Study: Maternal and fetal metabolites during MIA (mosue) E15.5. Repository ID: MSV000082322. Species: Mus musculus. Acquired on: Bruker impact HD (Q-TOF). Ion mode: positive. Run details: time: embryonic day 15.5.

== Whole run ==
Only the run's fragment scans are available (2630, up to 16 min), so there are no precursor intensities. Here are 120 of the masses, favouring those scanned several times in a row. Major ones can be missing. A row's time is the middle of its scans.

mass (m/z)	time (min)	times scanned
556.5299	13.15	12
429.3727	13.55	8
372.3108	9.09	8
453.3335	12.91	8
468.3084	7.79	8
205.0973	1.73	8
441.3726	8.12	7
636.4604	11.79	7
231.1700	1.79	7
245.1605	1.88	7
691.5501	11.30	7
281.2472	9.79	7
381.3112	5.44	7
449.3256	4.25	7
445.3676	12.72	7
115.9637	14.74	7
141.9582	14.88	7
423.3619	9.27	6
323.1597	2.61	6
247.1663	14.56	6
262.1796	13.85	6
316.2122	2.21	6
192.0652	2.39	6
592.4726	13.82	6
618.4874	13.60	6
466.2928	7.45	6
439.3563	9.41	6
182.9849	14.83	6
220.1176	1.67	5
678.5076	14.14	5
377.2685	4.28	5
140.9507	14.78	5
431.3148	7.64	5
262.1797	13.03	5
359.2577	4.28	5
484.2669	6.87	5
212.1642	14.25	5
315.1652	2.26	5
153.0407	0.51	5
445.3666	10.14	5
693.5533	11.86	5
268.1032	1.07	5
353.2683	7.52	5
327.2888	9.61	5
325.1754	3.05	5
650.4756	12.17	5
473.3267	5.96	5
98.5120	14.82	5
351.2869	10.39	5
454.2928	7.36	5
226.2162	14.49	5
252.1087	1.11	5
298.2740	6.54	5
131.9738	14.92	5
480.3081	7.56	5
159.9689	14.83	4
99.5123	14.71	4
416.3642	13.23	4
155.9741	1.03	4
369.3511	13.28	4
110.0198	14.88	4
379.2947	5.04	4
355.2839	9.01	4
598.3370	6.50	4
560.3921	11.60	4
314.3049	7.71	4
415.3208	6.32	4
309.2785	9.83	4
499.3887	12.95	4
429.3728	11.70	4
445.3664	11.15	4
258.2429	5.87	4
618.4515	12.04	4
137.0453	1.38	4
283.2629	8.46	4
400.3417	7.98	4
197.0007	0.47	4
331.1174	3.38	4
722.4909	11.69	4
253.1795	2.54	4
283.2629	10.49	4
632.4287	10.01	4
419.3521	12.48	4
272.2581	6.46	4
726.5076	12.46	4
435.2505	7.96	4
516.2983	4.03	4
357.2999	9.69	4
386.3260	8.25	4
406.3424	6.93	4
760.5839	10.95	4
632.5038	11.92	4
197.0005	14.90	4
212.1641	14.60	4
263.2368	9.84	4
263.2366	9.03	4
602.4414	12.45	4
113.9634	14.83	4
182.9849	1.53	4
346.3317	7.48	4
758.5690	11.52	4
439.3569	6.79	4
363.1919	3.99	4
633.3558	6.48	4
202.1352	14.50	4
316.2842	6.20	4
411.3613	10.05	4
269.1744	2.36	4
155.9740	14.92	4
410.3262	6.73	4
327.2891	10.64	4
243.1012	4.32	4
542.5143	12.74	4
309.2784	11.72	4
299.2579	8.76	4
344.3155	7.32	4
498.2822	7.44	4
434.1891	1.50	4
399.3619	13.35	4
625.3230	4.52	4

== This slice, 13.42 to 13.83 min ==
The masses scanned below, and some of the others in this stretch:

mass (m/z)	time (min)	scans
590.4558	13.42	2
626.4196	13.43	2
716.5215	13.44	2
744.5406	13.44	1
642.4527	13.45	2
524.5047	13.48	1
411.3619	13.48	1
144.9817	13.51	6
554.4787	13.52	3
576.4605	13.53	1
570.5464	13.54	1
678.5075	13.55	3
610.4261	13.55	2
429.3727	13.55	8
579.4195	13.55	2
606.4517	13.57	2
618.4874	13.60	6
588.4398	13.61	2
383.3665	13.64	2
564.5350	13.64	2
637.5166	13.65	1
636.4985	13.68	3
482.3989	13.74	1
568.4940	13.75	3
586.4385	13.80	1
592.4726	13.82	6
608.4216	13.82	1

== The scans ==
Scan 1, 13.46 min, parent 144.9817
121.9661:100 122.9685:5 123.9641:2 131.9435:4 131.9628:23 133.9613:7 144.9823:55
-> Likely inorganic or metal-containing ion. Confidence 0.80.

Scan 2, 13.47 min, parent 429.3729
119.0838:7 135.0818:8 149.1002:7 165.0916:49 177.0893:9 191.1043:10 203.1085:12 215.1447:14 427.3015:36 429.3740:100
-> Ion formula probably C29H49O2+.

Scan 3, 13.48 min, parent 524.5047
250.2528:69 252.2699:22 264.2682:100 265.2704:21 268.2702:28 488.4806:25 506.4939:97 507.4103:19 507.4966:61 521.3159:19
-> Ion C33H66NO3+, likely [M+H]+ of C33H65NO3; structure open.

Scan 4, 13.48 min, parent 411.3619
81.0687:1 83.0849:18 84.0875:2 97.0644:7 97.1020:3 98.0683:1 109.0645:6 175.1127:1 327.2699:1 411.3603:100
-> Ion formula probably C29H47O+. This ion alone may not settle the call. Confidence 0.80.
Peaks: 83.0849 = C6H11+; 97.0644 = C6H9O+; 109.0645 = C7H9O+; 411.3603 = C29H47O+ precursor

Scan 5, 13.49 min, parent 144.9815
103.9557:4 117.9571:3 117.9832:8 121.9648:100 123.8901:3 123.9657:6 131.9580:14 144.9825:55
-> Likely inorganic or metal-containing ion. Confidence 0.80.

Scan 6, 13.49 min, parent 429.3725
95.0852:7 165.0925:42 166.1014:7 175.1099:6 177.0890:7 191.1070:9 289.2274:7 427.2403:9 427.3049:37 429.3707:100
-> Ion formula probably C29H49O2+.

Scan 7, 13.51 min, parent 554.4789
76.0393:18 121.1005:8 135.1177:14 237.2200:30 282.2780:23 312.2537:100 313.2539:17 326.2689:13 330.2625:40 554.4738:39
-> Ion C33H64NO5+, likely [M+H]+ of C33H63NO5; structure open. Confidence 0.96.
Candidates for C33H63NO5 [M+H]+, with the chance of each: 0.17 Topostin B-553, CCCCCCCCCCCCCC(CC(=O)NCC(=O)O)OC(=O)CCCCCCCCCCCC(C)C; 0.14 CC(C)CCCCCCCCCCCC(=O)OC(CCCCCCCCCCC(C)C)CC(=O)NCC(=O)O; 0.69 something else
Peaks: 76.0393 = C2H6NO2+; 121.1005 = C9H13+; 237.2200 = C16H29O+; 282.2780 = C18H36NO+; 312.2537 = C18H34NO3+; 326.2689 = C19H36NO3+; 330.2625 = C18H36NO4+; 554.4738 = C33H64NO5+ precursor

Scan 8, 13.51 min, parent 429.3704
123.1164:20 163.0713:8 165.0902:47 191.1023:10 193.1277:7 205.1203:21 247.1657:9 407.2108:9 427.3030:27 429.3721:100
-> The ion is C29H49O2+. This scan alone may not settle the call.

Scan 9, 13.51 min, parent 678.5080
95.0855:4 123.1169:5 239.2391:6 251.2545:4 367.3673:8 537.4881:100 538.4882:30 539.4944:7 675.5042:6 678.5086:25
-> [M+H]+ of PE 31:0, C36H72NO8P (rule-based lipid annotation). Only the total of carbons and double bonds is known.
Peaks: 95.0855 = C7H11+; 123.1169 = C9H15+; 537.4881 = C34H65O4+; 678.5086 = C36H73NO8P+ precursor

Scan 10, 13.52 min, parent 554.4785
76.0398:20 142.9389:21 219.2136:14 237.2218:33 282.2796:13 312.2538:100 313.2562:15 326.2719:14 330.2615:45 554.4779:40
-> Ion formula probably C33H64NO5+. This spectrum alone may not be enough to confirm it. Confidence 0.55.
Candidates for C33H63NO5 [M+H]+, with the chance of each: 0.06 Topostin B-553, CCCCCCCCCCCCCC(CC(=O)NCC(=O)O)OC(=O)CCCCCCCCCCCC(C)C; 0.04 CC(C)CCCCCCCCCCCC(=O)OC(CCCCCCCCCCC(C)C)CC(=O)NCC(=O)O; 0.90 something else
Peaks: 76.0398 = C2H6NO2+; 237.2218 = C16H29O+; 282.2796 = C18H36NO+; 312.2538 = C18H34NO3+; 554.4779 = C33H64NO5+ precursor

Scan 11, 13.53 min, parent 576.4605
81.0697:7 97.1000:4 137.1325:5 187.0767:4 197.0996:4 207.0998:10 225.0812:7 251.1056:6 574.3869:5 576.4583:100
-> Appears at about the same time as scan 7, and the two masses fit one molecule, C33H63NO5, as [M+H]+ there and [M+Na]+ here. The ion is then C33H63NNaO5+.

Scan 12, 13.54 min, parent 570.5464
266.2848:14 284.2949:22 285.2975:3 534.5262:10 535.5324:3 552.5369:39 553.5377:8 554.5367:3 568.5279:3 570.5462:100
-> The ion is C35H72NO4+.

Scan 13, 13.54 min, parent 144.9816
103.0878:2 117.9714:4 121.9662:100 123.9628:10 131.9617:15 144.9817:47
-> Likely inorganic or metal-containing ion. Confidence 0.80.

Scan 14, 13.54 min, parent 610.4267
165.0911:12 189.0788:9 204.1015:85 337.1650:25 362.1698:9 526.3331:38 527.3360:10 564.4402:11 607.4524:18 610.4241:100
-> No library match. No confident formula. By mass alone: 165.0911 C10H13O2+.

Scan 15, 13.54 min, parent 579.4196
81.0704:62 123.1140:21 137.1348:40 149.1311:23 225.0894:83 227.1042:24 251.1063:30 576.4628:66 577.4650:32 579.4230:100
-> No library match. No confident formula.

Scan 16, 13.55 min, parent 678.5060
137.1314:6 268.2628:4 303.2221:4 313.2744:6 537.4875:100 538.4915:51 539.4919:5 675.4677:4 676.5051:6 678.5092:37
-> Fragments are those of a phosphatidylethanolamine. Mass fits PE 31:0, C36H72NO8P, as [M+H]+.
Peaks: 137.1314 = C10H17+; 268.2628 = C17H34NO+; 313.2744 = C19H37O3+; 537.4875 = C34H65O4+; 678.5092 = C36H73NO8P+ precursor

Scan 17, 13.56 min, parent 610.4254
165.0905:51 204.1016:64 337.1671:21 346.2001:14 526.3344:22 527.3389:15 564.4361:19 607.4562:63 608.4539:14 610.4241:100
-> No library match. No confident formula.

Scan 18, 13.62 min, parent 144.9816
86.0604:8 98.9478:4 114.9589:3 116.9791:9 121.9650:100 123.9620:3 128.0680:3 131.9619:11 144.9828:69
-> Likely inorganic or metal-containing ion. Confidence 0.80.

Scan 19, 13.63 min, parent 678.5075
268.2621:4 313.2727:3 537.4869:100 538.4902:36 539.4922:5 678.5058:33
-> Level 3: PE 31:0 | C36H72NO8P | [M+H]+. Sum composition; the individual chains are not resolved.
Peaks: 537.4869 = C34H65O4+; 678.5058 = C36H73NO8P+ precursor

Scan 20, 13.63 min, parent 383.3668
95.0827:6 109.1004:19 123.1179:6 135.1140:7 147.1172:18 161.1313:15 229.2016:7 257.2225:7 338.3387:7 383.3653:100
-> The ion is C28H47+.

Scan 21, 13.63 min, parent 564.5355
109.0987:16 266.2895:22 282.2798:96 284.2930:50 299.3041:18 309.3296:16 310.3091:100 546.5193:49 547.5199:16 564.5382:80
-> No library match. No confident formula.

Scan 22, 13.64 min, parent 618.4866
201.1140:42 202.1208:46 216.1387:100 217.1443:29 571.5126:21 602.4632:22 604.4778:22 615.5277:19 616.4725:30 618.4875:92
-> Ion formula probably C41H64NO3+. This ion alone may not settle the call.

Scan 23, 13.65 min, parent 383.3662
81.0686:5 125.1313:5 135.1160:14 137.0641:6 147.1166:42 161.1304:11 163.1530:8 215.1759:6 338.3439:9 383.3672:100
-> Ion formula probably C28H47+. Confidence 0.87.
Peaks: 125.1313 = C9H17+; 135.1160 = C10H15+; 147.1166 = C11H15+; 383.3672 = C28H47+ precursor

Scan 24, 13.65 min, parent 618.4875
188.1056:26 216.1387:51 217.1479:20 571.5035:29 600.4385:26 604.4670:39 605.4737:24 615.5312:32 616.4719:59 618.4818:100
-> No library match. No confident formula.

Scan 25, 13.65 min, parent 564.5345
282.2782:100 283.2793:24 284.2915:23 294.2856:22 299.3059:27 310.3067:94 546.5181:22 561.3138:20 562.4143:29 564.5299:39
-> Ion formula probably C36H70NO3+. Some main peaks are unassigned, so the spectrum may be mixed.

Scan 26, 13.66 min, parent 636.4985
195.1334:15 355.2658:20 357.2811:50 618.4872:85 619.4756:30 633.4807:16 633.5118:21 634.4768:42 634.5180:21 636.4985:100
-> Ion formula probably C41H66NO4+.

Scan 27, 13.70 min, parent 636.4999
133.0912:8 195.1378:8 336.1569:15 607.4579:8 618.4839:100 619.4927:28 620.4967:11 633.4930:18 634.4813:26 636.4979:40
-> Ion formula probably C41H66NO4+. This scan alone may not settle the call.

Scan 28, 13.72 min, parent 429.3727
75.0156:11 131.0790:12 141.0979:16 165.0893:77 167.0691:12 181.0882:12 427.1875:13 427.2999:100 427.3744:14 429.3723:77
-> The ion is C29H49O2+. This scan alone may not settle the call. Some main peaks are unassigned, so the spectrum may be mixed.

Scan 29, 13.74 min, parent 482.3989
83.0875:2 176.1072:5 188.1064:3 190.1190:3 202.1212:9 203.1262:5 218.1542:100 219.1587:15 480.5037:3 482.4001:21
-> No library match. Ranked ion formulas (unconfirmed): C32H52NO2+ 0.72. If right, neutral C32H51NO2, [M+H]+. Under C32H52NO2+: peaks explained: 218.1542 C14H20NO+, 176.1072 C11H14NO+.

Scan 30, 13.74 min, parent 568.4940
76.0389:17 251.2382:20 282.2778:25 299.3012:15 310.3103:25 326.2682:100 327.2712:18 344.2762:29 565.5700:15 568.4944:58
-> Ion C34H66NO5+, likely [M+H]+ of C34H65NO5; structure open. Confidence 0.92. Likely class: Carboxylic acids and derivatives. This scan alone may not settle the call.
Peaks: 76.0389 = C2H6NO2+; 282.2778 = C18H36NO+; 310.3103 = C20H40NO+; 326.2682 = C19H36NO3+; 568.4944 = C34H66NO5+ precursor

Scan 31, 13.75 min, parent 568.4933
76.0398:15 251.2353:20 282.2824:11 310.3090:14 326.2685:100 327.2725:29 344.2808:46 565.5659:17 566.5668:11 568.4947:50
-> The ion is C34H66NO5+. This scan alone may not settle the call.

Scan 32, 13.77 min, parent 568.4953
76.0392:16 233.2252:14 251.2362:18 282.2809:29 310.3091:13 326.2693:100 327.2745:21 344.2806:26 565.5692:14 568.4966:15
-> Ion C34H66NO5+, likely [M+H]+ of C34H65NO5; structure open. Confidence 0.93.
Peaks: 76.0392 = C2H6NO2+; 233.2252 = C17H29+; 251.2362 = C17H31O+; 310.3091 = C20H40NO+; 326.2693 = C19H36NO3+; 568.4966 = C34H66NO5+ precursor

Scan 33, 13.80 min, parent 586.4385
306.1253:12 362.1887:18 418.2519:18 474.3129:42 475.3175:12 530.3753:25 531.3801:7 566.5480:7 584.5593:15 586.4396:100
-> Ion C36H61NO3P+, likely [M+H]+ of C36H60NO3P; structure open. Confidence 0.80. Likely class: Benzene and substituted derivatives.
Candidates for C36H60NO3P [M+H]+, with the chance of each: 0.11 CCCCN(CCCC)P(=O)(Oc1ccc(C(C)(C)C)cc1C(C)(C)C)Oc1ccc(C(C)(C)C)cc1C(C)(C)C (in silico); 0.03 CC(C)(C)c1cc(C(C)(C)C)c(OP(N)(=O)Oc2c(C(C)(C)C)cc(C(C)(C)C)cc2C(C)(C)C)c(C(C)(C)C)c1 (in silico); 0.86 something else
Peaks: 306.1253 = C16H21NO3P+; 362.1887 = C20H29NO3P+; 474.3129 = C28H45NO3P+; 530.3753 = C32H53NO3P+ (loss of C4H8); 586.4396 = C36H61NO3P+ precursor

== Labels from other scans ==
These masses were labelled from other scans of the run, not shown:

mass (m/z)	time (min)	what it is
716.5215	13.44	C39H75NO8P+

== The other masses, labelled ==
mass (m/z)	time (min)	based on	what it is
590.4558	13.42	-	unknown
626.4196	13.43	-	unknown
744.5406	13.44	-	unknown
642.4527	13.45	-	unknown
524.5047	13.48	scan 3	probably C33H65NO3 [M+H]+
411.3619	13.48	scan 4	tentatively C29H47O+
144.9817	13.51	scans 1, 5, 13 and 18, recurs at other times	probably an inorganic or metal-containing ion (perhaps background, or a peak's tail)
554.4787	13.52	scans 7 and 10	probably C33H63NO5 [M+H]+
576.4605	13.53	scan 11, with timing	probably [M+Na]+ of the molecule that gives 554.4787 (C33H63NO5)
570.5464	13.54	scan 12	probably C35H72NO4+
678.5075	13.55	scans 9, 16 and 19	PE 31:0, C36H72NO8P [M+H]+
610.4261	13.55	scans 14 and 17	unknown
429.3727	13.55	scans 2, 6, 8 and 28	tentatively C29H49O2+
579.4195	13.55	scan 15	unknown
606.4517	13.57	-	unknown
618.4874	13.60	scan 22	tentatively C41H64NO3+
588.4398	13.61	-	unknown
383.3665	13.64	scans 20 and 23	probably C28H47+
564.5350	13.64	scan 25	tentatively C36H70NO3+ (the spectrum may be mixed)
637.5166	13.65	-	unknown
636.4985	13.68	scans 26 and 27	tentatively C41H66NO4+
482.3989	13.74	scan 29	unknown
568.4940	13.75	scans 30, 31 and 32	probably C34H65NO5 [M+H]+
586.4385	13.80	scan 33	probably C36H60NO3P [M+H]+
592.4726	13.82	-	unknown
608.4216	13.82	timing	probably [M+Na]+ of the molecule that gives 586.4385 (C36H60NO3P)

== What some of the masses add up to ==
- At 13.52 min, 2 masses probably come from one molecule, C33H63NO5: 554.4787 [M+H]+ and 576.4605 [M+Na]+.
- At 13.80 min, 2 masses probably come from one molecule, C36H60NO3P: 586.4385 [M+H]+ and 608.4216 [M+Na]+.